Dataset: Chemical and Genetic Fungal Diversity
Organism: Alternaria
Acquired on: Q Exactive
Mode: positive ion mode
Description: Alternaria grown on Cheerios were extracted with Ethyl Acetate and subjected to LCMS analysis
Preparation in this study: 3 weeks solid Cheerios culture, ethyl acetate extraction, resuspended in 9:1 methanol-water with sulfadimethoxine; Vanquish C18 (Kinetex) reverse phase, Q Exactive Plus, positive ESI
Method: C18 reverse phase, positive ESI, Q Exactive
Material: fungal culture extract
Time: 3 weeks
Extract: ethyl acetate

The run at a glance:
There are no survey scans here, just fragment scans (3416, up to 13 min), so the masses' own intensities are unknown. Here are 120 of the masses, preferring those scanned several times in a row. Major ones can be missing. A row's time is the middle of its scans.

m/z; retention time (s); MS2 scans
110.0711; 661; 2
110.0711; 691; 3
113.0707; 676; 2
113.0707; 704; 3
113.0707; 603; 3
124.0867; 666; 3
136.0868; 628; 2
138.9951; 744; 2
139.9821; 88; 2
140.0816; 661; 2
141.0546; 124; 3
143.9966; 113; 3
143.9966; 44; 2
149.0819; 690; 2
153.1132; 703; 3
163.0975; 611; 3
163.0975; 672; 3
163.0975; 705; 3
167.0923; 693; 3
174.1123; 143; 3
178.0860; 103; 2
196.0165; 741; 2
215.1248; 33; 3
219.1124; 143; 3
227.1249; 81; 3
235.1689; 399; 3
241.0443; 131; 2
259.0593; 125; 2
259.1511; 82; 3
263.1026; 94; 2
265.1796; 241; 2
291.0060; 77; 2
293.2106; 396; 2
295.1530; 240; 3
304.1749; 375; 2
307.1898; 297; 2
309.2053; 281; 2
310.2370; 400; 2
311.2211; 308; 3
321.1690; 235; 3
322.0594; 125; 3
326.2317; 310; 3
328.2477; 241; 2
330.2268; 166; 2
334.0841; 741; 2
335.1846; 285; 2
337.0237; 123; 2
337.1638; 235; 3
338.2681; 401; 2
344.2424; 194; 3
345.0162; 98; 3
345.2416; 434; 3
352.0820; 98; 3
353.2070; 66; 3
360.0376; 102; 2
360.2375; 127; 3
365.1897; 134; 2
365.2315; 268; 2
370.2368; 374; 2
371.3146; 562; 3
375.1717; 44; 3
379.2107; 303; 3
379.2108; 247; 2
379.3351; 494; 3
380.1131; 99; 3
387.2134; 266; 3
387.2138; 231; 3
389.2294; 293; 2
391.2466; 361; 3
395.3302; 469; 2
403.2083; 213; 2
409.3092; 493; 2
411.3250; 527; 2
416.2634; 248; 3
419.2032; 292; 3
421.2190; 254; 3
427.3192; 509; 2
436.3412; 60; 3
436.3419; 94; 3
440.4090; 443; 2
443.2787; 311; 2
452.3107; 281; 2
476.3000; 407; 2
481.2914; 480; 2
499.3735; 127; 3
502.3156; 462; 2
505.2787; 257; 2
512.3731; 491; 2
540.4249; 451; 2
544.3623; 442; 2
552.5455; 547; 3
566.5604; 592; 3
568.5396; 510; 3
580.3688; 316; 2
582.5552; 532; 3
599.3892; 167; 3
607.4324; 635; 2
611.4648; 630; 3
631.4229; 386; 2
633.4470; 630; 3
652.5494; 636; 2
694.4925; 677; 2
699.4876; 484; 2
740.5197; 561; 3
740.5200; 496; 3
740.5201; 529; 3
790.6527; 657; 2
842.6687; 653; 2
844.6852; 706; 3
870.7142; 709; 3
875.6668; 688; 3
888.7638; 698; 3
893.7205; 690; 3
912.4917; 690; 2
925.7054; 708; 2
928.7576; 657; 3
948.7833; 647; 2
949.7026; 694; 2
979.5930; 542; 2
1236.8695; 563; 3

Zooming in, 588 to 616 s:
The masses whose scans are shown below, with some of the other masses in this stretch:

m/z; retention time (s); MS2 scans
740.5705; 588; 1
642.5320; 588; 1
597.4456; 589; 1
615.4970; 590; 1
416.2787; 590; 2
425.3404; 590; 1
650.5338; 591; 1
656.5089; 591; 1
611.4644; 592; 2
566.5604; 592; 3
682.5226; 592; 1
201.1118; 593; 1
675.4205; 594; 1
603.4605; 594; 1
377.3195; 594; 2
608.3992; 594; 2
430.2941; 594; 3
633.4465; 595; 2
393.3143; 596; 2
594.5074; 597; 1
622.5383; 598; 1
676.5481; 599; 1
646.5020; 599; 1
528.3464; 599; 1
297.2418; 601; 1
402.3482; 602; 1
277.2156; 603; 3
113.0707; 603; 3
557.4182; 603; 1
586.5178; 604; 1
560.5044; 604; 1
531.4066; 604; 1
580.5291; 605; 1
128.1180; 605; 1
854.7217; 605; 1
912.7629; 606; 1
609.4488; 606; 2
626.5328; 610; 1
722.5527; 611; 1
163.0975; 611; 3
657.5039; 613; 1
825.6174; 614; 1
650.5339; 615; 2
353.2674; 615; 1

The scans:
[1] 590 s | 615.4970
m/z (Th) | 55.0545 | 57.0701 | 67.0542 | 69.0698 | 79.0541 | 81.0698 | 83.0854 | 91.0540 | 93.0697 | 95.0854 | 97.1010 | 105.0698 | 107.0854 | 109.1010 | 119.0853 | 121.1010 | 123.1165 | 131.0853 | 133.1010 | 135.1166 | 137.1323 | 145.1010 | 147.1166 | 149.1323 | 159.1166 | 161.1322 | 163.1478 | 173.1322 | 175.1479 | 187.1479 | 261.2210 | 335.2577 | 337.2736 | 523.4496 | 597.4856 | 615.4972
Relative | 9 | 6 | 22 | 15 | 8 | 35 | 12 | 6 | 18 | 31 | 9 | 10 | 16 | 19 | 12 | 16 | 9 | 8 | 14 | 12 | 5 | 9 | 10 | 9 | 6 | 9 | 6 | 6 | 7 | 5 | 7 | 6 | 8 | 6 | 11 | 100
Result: Ion formula C39H67O5+; adduct and structure open. Class: Glycerolipids.
Peaks: 55.0545 C4H7+; 57.0701 C4H9+; 67.0542 C5H7+; 69.0698 C5H9+; 79.0541 C6H7+; 81.0698 C6H9+; 83.0854 C6H11+; 91.0540 C7H7+; 93.0697 C7H9+; 95.0854 C7H11+; 97.1010 C7H13+; 105.0698 C8H9+; 107.0854 C8H11+; 109.1010 C8H13+; 119.0853 C9H11+; 123.1165 C9H15+; 131.0853 C10H11+; 133.1010 C10H13+; 135.1166 C10H15+; 137.1323 C10H17+; 145.1010 C11H13+; 147.1166 C11H15+; 149.1323 C11H17+; 159.1166 C12H15+; 161.1322 C12H17+; 163.1478 C12H19+; 173.1322 C13H17+; 175.1479 C13H19+; 187.1479 C14H19+; 261.2210 C18H29O+; 335.2577 C21H35O3+; 337.2736 C21H37O3+; 523.4496 C36H59O2+ loss of C3H8O3; 597.4856 C39H65O4+ loss of H2O; 615.4972 C39H67O5+ (precursor)

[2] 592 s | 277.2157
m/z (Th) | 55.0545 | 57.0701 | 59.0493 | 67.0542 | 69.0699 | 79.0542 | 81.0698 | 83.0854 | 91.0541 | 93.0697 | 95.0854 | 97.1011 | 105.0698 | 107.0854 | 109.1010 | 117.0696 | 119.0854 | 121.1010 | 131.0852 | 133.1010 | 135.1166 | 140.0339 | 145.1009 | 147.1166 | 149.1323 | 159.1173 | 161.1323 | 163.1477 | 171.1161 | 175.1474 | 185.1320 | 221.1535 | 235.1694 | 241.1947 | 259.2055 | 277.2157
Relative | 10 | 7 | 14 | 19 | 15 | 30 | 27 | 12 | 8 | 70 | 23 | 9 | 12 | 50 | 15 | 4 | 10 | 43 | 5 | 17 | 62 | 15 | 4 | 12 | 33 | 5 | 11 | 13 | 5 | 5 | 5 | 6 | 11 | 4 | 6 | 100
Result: Ion formula C18H29O2+; adduct and structure open. May be an in-source fragment.
Peaks: 55.0545 C4H7+; 57.0701 C4H9+; 59.0493 C3H7O+; 67.0542 C5H7+; 69.0699 C5H9+; 79.0542 C6H7+; 81.0698 C6H9+; 83.0854 C6H11+; 91.0541 C7H7+; 93.0697 C7H9+; 95.0854 C7H11+; 97.1011 C7H13+; 105.0698 C8H9+; 107.0854 C8H11+; 109.1010 C8H13+; 117.0696 C9H9+; 119.0854 C9H11+; 131.0852 C10H11+; 133.1010 C10H13+; 135.1166 C10H15+; 145.1009 C11H13+; 147.1166 C11H15+; 149.1323 C11H17+; 159.1173 C12H15+; 161.1323 C12H17+; 163.1477 C12H19+; 175.1474 C13H19+; 221.1535 C14H21O2+ loss of C4H8; 235.1694 C15H23O2+ loss of C3H6; 241.1947 C18H25+ loss of 2 H2O; 259.2055 C18H27O+ loss of H2O; 277.2157 C18H29O2+ (precursor)

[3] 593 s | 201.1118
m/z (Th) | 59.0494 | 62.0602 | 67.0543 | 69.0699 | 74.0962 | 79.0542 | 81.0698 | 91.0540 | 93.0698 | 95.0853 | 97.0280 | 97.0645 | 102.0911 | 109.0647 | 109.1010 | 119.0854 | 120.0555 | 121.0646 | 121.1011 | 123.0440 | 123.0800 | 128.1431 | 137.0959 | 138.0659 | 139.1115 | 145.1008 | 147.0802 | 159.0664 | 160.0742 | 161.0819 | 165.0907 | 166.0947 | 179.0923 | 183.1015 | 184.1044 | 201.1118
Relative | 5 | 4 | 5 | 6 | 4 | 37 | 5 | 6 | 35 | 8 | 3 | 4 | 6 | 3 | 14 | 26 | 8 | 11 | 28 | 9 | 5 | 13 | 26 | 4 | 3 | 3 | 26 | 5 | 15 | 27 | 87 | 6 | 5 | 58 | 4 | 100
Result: Ion formula C10H17O4+; adduct and structure open.
Peaks: 59.0494 C3H7O+; 67.0543 C5H7+; 69.0699 C5H9+; 79.0542 C6H7+; 81.0698 C6H9+; 91.0540 C7H7+; 93.0698 C7H9+; 95.0853 C7H11+; 97.0645 C6H9O+; 109.1010 C8H13+ loss of C2H4O4; 119.0854 C9H11+; 121.0646 C8H9O+; 123.0440 C7H7O2+; 123.0800 C8H11O+ loss of C2H6O3; 137.0959 C9H13O+ loss of CH2O2 + H2O; 147.0802 C10H11O+ loss of 3 H2O; 165.0907 C10H13O2+ loss of 2 H2O; 183.1015 C10H15O3+ loss of H2O; 201.1118 C10H17O4+ (precursor)

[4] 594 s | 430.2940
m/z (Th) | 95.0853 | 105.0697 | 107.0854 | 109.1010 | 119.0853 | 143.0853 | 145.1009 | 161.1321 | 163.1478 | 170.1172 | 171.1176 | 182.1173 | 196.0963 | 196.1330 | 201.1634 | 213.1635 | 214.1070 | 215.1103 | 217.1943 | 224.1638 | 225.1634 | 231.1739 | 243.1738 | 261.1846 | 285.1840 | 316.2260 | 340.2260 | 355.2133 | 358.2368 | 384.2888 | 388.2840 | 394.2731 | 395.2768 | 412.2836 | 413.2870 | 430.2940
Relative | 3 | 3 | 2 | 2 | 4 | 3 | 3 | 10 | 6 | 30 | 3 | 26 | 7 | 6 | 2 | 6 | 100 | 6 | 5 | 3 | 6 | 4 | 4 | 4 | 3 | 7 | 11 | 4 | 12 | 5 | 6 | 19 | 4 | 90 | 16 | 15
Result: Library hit: CCC(C)c1c(O)c(C(=O)C2C3C(C)CC(C)CC3C=CC2C2(C)OC2C)c(O)n1C; C26H39NO4; [M+H]+.
Peaks: 95.0853 C7H11+; 105.0697 C8H9+; 107.0854 C8H11+; 109.1010 C8H13+; 119.0853 C9H11+; 143.0853 C11H11+; 145.1009 C11H13+; 161.1321 C12H17+; 163.1478 C12H19+; 170.1172 C9H16NO2+ (piece *c1c(O)c(C(C)CC)n(C)c1O); 182.1173 C10H16NO2+; 196.0963 C10H14NO3+ (piece *C(=O)c1c(O)c(C(C)CC)n(C)c1O); 196.1330 C11H18NO2+; 201.1634 C15H21+; 213.1635 C16H21+; 214.1070 C10H16NO4+; 217.1943 C16H25+; 224.1638 C13H22NO2+; 225.1634 C17H21+; 231.1739 C16H23O+; 243.1738 C17H23O+; 261.1846 C17H25O2+ (piece *C(=O)C1C2C(C)CC(C)CC2C=CC1C1(C)OC1C); 285.1840 C19H25O2+; 316.2260 C20H30NO2+; 340.2260 C22H30NO2+ loss of C4H10O2; 358.2368 C22H32NO3+ (piece *C1C=CC2CC(C)CC(C)C2C1C(=O)c1c(O)c(C(C)CC)n(C)c1O); 384.2888 C25H38NO2+ loss of CH2O2; 388.2840 C24H38NO3+ loss of C2H2O; 394.2731 C26H36NO2+ loss of 2 H2O; 412.2836 C26H38NO3+ loss of H2O; 430.2940 C26H40NO4+ (precursor)

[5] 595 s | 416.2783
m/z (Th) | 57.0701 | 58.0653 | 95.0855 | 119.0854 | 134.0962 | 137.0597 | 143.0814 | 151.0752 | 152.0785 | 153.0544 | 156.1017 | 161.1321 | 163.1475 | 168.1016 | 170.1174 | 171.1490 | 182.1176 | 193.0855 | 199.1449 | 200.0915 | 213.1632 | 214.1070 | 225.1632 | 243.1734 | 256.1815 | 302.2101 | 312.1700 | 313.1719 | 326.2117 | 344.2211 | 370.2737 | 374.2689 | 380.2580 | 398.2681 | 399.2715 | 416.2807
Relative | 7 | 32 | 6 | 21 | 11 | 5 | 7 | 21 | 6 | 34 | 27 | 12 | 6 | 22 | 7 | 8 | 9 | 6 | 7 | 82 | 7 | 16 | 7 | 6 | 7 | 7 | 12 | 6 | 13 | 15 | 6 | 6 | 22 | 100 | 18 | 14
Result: Ion C25H38NO4+, likely [M+H]+ of C25H37NO4; structure open.
Ranked candidates for C25H37NO4 [M+H]+: CC1CC(C)C2C(C=CC(C3(C)OC3C)C2C(=O)C2=C(O)C(C(C)C)N(C)C2=O)C1 20%; something else 80%
Peaks: 57.0701 C4H9+; 58.0653 C3H8N+; 95.0855 C7H11+; 119.0854 C9H11+; 134.0962 C9H12N+; 137.0597 C8H9O2+; 151.0752 C9H11O2+; 153.0544 C8H9O3+; 156.1017 C8H14NO2+; 161.1321 C12H17+; 163.1475 C12H19+; 168.1016 C9H14NO2+; 170.1174 C9H16NO2+; 182.1176 C10H16NO2+; 193.0855 C11H13O3+; 200.0915 C9H14NO4+; 213.1632 C16H21+; 214.1070 C10H16NO4+; 225.1632 C17H21+; 243.1734 C17H23O+; 302.2101 C19H28NO2+; 326.2117 C21H28NO2+ loss of C4H10O2; 344.2211 C21H30NO3+ loss of C4H8O; 370.2737 C24H36NO2+ loss of CH2O2; 374.2689 C23H36NO3+ loss of C2H2O; 380.2580 C25H34NO2+ loss of 2 H2O; 398.2681 C25H36NO3+ loss of H2O; 416.2807 C25H38NO4+ (precursor)

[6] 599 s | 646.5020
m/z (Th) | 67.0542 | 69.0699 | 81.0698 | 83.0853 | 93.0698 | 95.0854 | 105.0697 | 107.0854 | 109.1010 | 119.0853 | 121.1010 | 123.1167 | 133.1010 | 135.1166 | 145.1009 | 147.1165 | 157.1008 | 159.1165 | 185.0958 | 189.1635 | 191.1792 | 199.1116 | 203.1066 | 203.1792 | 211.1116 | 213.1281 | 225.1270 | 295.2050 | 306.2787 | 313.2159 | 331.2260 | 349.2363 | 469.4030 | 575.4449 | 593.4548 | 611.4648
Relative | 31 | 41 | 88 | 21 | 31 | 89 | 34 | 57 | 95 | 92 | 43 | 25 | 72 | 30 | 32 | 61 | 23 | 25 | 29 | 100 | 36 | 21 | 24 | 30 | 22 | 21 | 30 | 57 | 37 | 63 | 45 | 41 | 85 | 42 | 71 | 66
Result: Best ion formula, uncertain: C39H68NO6+.
Peaks: 67.0542 C5H7+; 69.0699 C5H9+; 81.0698 C6H9+; 83.0853 C6H11+; 93.0698 C7H9+; 95.0854 C7H11+; 105.0697 C8H9+; 107.0854 C8H11+; 109.1010 C8H13+; 119.0853 C9H11+; 123.1167 C9H15+; 133.1010 C10H13+; 135.1166 C10H15+; 145.1009 C11H13+; 147.1165 C11H15+; 157.1008 C12H13+; 159.1165 C12H15+; 185.0958 C13H13O+; 189.1635 C14H21+; 191.1792 C14H23+; 199.1116 C14H15O+; 203.1066 C13H15O2+; 203.1792 C15H23+; 211.1116 C15H15O+; 225.1270 C16H17O+; 295.2050 C21H27O+; 306.2787 C20H36NO+; 313.2159 C21H29O2+; 331.2260 C21H31O3+; 349.2363 C21H33O4+; 469.4030 C32H53O2+; 575.4449 C39H59O3+; 593.4548 C39H61O4+ loss of 2 H2O + NH3; 611.4648 C39H63O5+ loss of H2O + NH3

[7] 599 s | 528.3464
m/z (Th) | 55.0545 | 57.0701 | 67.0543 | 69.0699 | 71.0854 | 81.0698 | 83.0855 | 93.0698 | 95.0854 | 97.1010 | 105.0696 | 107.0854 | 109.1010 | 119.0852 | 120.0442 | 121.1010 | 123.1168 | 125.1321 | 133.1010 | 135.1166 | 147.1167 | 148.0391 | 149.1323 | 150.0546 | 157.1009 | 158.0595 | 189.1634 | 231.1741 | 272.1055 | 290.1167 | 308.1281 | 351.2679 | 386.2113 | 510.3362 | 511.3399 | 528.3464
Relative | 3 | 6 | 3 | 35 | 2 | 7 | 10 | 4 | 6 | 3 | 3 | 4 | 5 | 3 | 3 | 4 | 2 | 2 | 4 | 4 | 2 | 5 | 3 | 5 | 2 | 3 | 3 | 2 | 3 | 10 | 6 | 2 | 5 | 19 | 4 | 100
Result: Precursor ion composition C35H46NO3+; no structure assigned.
Peaks: 55.0545 C4H7+; 57.0701 C4H9+; 67.0543 C5H7+; 69.0699 C5H9+; 71.0854 C5H11+; 81.0698 C6H9+; 83.0855 C6H11+; 93.0698 C7H9+; 95.0854 C7H11+; 97.1010 C7H13+; 105.0696 C8H9+; 107.0854 C8H11+; 109.1010 C8H13+; 119.0852 C9H11+; 120.0442 C7H6NO+; 123.1168 C9H15+; 125.1321 C9H17+; 133.1010 C10H13+; 135.1166 C10H15+; 147.1167 C11H15+; 148.0391 C8H6NO2+; 149.1323 C11H17+; 150.0546 C8H8NO2+; 157.1009 C12H13+; 158.0595 C10H8NO+; 189.1634 C14H21+; 231.1741 C16H23O+; 272.1055 C19H14NO+; 290.1167 C19H16NO2+; 308.1281 C19H18NO3+; 351.2679 C25H35O+; 386.2113 C26H28NO2+; 510.3362 C35H44NO2+ loss of H2O; 528.3464 C35H46NO3+ (precursor)

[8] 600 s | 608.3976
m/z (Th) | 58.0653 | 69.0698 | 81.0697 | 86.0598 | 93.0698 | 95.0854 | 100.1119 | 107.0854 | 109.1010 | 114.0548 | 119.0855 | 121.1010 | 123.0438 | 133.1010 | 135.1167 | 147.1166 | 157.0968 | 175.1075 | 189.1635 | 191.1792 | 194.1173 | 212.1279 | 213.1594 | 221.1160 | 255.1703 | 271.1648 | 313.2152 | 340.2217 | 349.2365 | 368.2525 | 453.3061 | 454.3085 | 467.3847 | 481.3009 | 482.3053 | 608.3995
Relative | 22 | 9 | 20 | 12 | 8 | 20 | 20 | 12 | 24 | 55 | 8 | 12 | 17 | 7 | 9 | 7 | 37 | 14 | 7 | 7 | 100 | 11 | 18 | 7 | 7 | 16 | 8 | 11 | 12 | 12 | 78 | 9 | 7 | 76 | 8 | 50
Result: Ion C31H54N5O7+, likely [M+H]+ of C31H53N5O7; structure open. Class: Peptidomimetics.
Ranked candidates for C31H53N5O7 [M+H]+: CCC(C)C1NC(=O)C2CCCN2C(=O)C(C(C)CC)OC(=O)CCNC(=O)C(C)N(C)C(=O)C(C(C)CC)N(C)C1=O 7%; CCC(C)C1N=C(O)C2CCCN2C(=O)C(CC(C)C)OC(=O)CCN=C(O)C(C)N(C)C(=O)C(C(C)CC)N(C)C1=O 6%; something else 87%
Peaks: 58.0653 C3H8N+; 69.0698 C5H9+; 81.0697 C6H9+; 86.0598 C4H8NO+; 93.0698 C7H9+; 95.0854 C7H11+; 100.1119 C6H14N+; 107.0854 C8H11+; 109.1010 C8H13+; 114.0548 C5H8NO2+; 119.0855 C9H11+; 123.0438 C7H7O2+; 133.1010 C10H13+; 135.1167 C10H15+; 147.1166 C11H15+; 157.0968 C7H13N2O2+; 175.1075 C7H15N2O3+; 189.1635 C14H21+; 191.1792 C14H23+; 194.1173 C11H16NO2+; 212.1279 C11H18NO3+; 213.1594 C11H21N2O2+; 221.1160 C13H17O3+; 255.1703 C13H23N2O3+; 271.1648 C13H23N2O4+; 313.2152 C21H29O2+; 340.2217 C17H30N3O4+; 349.2365 C21H33O4+; 368.2525 C19H34N3O4+; 453.3061 C23H41N4O5+; 467.3847 C27H51N2O4+; 481.3009 C24H41N4O6+; 608.3995 C31H54N5O7+ (precursor)

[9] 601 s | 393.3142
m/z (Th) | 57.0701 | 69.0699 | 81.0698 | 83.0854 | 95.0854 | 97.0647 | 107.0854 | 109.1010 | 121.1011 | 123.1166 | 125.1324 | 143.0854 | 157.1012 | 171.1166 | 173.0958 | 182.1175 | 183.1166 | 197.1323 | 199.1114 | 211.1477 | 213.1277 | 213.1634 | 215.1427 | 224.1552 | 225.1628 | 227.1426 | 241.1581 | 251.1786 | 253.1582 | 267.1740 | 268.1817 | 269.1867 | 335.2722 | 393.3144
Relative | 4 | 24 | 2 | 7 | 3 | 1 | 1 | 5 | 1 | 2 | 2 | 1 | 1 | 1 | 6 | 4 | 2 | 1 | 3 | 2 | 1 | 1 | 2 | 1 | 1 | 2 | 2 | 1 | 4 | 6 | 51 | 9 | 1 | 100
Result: Ion formula C28H41O+; adduct and structure open.
Peaks: 57.0701 C4H9+; 69.0699 C5H9+; 81.0698 C6H9+; 83.0854 C6H11+; 95.0854 C7H11+; 109.1010 C8H13+; 173.0958 C12H13O+; 199.1114 C14H15O+; 253.1582 C18H21O+; 267.1740 C19H23O+; 268.1817 C19H24O+•; 393.3144 C28H41O+ (precursor)

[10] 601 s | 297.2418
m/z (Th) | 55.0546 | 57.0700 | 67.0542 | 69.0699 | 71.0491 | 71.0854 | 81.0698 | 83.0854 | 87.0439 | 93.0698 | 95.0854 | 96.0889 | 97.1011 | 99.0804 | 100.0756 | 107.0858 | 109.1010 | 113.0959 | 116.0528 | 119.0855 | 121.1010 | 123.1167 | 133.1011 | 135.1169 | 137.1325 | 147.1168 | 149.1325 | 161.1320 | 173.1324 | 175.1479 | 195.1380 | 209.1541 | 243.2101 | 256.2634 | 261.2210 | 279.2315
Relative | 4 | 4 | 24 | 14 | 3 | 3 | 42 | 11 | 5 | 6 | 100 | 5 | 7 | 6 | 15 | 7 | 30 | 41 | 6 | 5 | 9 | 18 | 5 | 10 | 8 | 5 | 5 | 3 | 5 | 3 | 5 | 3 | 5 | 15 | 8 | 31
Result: Ion formula C18H33O3+; adduct and structure open.
Peaks: 55.0546 C4H7+; 57.0700 C4H9+; 67.0542 C5H7+; 69.0699 C5H9+; 81.0698 C6H9+; 83.0854 C6H11+; 87.0439 C4H7O2+; 93.0698 C7H9+; 95.0854 C7H11+; 97.1011 C7H13+; 99.0804 C6H11O+; 107.0858 C8H11+; 109.1010 C8H13+; 113.0959 C7H13O+; 119.0855 C9H11+; 123.1167 C9H15+; 133.1011 C10H13+; 135.1169 C10H15+; 137.1325 C10H17+; 147.1168 C11H15+; 149.1325 C11H17+; 195.1380 C12H19O2+; 243.2101 C18H27+ loss of 3 H2O; 261.2210 C18H29O+ loss of 2 H2O; 279.2315 C18H31O2+ loss of H2O

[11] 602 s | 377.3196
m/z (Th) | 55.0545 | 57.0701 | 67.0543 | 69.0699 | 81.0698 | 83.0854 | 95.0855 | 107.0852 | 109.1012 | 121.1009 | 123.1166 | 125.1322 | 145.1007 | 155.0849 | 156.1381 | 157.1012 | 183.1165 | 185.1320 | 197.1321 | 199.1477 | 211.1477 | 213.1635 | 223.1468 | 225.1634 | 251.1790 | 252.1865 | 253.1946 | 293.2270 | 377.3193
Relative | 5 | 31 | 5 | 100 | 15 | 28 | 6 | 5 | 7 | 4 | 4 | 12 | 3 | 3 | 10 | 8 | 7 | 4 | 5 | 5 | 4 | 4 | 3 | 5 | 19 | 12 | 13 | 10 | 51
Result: Ion formula C28H41+; adduct and structure open. Class: Steroids and steroid derivatives.
Peaks: 55.0545 C4H7+; 57.0701 C4H9+; 67.0543 C5H7+; 69.0699 C5H9+; 81.0698 C6H9+; 83.0854 C6H11+; 95.0855 C7H11+; 107.0852 C8H11+; 109.1012 C8H13+; 125.1322 C9H17+; 157.1012 C12H13+; 183.1165 C14H15+; 185.1320 C14H17+; 197.1321 C15H17+; 199.1477 C15H19+; 225.1634 C17H21+; 251.1790 C19H23+; 252.1865 C19H24+•; 253.1946 C19H25+; 293.2270 C22H29+ loss of C6H12; 377.3193 C28H41+ (precursor)

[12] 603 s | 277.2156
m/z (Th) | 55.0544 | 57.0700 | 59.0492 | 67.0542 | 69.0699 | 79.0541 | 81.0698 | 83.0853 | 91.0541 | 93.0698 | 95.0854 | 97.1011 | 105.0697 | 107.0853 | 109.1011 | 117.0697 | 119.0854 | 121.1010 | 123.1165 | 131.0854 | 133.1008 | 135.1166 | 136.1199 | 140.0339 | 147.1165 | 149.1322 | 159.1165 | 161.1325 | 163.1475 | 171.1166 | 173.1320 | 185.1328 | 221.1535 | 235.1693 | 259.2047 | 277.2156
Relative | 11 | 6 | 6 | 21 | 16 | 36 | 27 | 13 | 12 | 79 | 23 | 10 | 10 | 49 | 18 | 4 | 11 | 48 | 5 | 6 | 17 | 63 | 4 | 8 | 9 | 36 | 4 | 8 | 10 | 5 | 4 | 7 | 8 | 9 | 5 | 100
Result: Ion formula C18H29O2+; adduct and structure open.
Peaks: 55.0544 C4H7+; 57.0700 C4H9+; 59.0492 C3H7O+; 67.0542 C5H7+; 69.0699 C5H9+; 79.0541 C6H7+; 81.0698 C6H9+; 83.0853 C6H11+; 91.0541 C7H7+; 93.0698 C7H9+; 95.0854 C7H11+; 97.1011 C7H13+; 105.0697 C8H9+; 107.0853 C8H11+; 109.1011 C8H13+; 117.0697 C9H9+; 119.0854 C9H11+; 123.1165 C9H15+; 131.0854 C10H11+; 133.1008 C10H13+; 135.1166 C10H15+; 147.1165 C11H15+; 149.1322 C11H17+; 159.1165 C12H15+; 161.1325 C12H17+; 163.1475 C12H19+; 173.1320 C13H17+; 221.1535 C14H21O2+ loss of C4H8; 235.1693 C15H23O2+ loss of C3H6; 259.2047 C18H27O+ loss of H2O; 277.2156 C18H29O2+ (precursor)

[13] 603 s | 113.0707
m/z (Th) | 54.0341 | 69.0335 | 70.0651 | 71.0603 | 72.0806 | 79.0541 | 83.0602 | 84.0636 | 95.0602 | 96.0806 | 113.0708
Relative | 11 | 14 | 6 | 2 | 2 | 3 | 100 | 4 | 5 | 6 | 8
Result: Ion formula C5H9N2O+; adduct and structure open.
Ranked candidates for C5H8N2O [M+H]+: 2H-pyrimidin-1-ylmethanol, OCN1C=CC=NC1 24%; N#CCCN1COC1 (in silico) 3%; something else 73%
Peaks: 54.0341 C3H4N+ loss of C2H5NO; 69.0335 C4H5O+ loss of CH4N2; 70.0651 C4H8N+ loss of HNCO; 83.0602 C4H7N2+ loss of CH2O; 95.0602 C5H7N2+ loss of H2O; 113.0708 C5H9N2O+ (precursor)

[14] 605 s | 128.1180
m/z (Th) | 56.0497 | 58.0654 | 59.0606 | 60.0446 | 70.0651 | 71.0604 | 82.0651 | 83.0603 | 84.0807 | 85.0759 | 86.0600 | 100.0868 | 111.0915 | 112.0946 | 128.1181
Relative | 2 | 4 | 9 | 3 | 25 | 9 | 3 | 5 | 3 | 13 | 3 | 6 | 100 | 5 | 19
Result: Ion formula C6H14N3+; adduct and structure open.
Ranked candidates for C6H13N3 [M+H]+: 2-(2-methyl-4,5-dihydroimidazol-1-yl)ethanamine, CC1=NCCN1CCN 10%; something else 90%
Peaks: 58.0654 C3H8N+ loss of C3H6N2; 59.0606 C2H7N2+ loss of C4H7N; 70.0651 C4H8N+ loss of C2H6N2; 71.0604 C3H7N2+ loss of C3H7N; 83.0603 C4H7N2+ loss of C2H7N; 85.0759 C4H9N2+ loss of C2H5N; 100.0868 C4H10N3+ loss of C2H4; 111.0915 C6H11N2+ loss of NH3; 128.1181 C6H14N3+ (precursor)

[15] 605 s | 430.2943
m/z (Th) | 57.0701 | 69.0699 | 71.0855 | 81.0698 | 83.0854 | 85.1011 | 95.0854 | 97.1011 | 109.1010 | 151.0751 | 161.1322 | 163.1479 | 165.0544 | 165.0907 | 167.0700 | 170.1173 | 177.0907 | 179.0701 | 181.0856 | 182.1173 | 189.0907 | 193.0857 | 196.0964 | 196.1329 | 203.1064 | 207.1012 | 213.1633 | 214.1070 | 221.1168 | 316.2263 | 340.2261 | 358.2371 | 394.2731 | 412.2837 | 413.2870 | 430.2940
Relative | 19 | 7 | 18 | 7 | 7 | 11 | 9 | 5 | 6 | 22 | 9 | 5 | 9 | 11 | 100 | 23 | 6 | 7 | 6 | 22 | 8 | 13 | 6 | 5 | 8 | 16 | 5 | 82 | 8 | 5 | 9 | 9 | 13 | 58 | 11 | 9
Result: Ion formula C26H40NO4+; adduct and structure open.
Peaks: 57.0701 C4H9+; 69.0699 C5H9+; 71.0855 C5H11+; 81.0698 C6H9+; 83.0854 C6H11+; 85.1011 C6H13+; 95.0854 C7H11+; 97.1011 C7H13+; 109.1010 C8H13+; 151.0751 C9H11O2+; 161.1322 C12H17+; 163.1479 C12H19+; 165.0544 C9H9O3+; 165.0907 C10H13O2+; 167.0700 C9H11O3+; 170.1173 C9H16NO2+; 177.0907 C11H13O2+; 179.0701 C10H11O3+; 181.0856 C10H13O3+; 182.1173 C10H16NO2+; 189.0907 C12H13O2+; 193.0857 C11H13O3+; 196.0964 C10H14NO3+; 196.1329 C11H18NO2+; 203.1064 C13H15O2+; 207.1012 C12H15O3+; 213.1633 C16H21+; 214.1070 C10H16NO4+; 221.1168 C13H17O3+; 316.2263 C20H30NO2+; 340.2261 C22H30NO2+ loss of C4H10O2; 358.2371 C22H32NO3+ loss of C4H8O; 394.2731 C26H36NO2+ loss of 2 H2O; 412.2837 C26H38NO3+ loss of H2O; 430.2940 C26H40NO4+ (precursor)

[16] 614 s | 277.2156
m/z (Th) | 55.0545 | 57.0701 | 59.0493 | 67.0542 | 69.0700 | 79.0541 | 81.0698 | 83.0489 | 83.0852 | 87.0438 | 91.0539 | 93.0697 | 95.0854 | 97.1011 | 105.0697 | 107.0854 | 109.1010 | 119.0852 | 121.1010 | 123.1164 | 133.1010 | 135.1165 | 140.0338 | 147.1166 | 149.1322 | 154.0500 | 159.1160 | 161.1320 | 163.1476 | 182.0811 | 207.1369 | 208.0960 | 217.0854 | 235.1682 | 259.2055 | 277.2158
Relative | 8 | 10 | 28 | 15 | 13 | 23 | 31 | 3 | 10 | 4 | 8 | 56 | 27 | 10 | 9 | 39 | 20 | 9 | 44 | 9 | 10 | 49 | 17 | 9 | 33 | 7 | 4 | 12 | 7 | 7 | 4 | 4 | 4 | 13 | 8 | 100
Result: Ion formula C18H29O2+; adduct and structure open.
Peaks: 55.0545 C4H7+; 57.0701 C4H9+; 59.0493 C3H7O+; 67.0542 C5H7+; 69.0700 C5H9+; 79.0541 C6H7+; 81.0698 C6H9+; 83.0489 C5H7O+; 83.0852 C6H11+; 87.0438 C4H7O2+; 91.0539 C7H7+; 93.0697 C7H9+; 95.0854 C7H11+; 97.1011 C7H13+; 105.0697 C8H9+; 107.0854 C8H11+; 109.1010 C8H13+; 119.0852 C9H11+; 123.1164 C9H15+; 133.1010 C10H13+; 135.1165 C10H15+; 147.1166 C11H15+; 149.1322 C11H17+; 159.1160 C12H15+; 161.1320 C12H17+; 163.1476 C12H19+; 207.1369 C13H19O2+ loss of C5H10; 235.1682 C15H23O2+ loss of C3H6; 259.2055 C18H27O+ loss of H2O; 277.2158 C18H29O2+ (precursor)

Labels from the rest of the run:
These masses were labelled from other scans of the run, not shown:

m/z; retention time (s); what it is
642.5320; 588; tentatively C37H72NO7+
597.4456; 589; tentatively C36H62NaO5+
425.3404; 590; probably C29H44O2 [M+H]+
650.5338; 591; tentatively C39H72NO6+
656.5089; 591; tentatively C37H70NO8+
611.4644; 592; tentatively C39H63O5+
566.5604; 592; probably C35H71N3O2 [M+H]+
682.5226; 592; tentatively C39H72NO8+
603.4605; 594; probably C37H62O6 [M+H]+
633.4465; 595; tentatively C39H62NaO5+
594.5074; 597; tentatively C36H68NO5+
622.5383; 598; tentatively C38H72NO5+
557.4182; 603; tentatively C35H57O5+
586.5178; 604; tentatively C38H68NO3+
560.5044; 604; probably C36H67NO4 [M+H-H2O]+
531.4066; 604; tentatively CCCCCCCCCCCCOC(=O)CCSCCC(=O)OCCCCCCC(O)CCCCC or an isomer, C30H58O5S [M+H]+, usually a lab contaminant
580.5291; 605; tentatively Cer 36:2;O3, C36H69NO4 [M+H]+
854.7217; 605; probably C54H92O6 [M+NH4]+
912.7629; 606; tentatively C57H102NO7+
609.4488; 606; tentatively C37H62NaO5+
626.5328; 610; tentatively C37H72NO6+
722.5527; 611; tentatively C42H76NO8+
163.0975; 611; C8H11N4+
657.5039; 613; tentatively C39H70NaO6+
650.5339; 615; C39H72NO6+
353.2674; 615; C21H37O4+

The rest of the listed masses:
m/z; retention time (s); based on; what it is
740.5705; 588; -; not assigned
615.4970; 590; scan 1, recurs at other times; C39H67O5+ (perhaps background, or a peak's tail)
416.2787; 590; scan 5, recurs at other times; probably C25H37NO4 [M+H]+ (perhaps background, or a peak's tail)
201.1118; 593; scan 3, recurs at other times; C10H17O4+ (perhaps background, or a peak's tail)
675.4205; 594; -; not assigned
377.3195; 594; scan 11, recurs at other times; C28H41+ (perhaps background, or a peak's tail)
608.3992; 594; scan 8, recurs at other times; probably C31H53N5O7 [M+H]+ (perhaps background, or a peak's tail)
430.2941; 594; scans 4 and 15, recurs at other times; putatively CCC(C)c1c(O)c(C(=O)C2C3C(C)CC(C)CC3C=CC2C2(C)OC2C)c(O)n1C, C26H39NO4 [M+H]+ (perhaps background, or a peak's tail)
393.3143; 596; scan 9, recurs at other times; C28H41O+ (perhaps background, or a peak's tail)
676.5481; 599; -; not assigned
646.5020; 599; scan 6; tentatively C39H68NO6+
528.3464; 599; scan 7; C35H46NO3+
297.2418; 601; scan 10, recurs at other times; C18H33O3+ (perhaps background, or a peak's tail)
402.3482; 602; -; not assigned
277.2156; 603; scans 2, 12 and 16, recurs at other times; C18H29O2+ (perhaps background, or a peak's tail)
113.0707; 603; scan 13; C5H9N2O+
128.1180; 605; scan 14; C6H14N3+
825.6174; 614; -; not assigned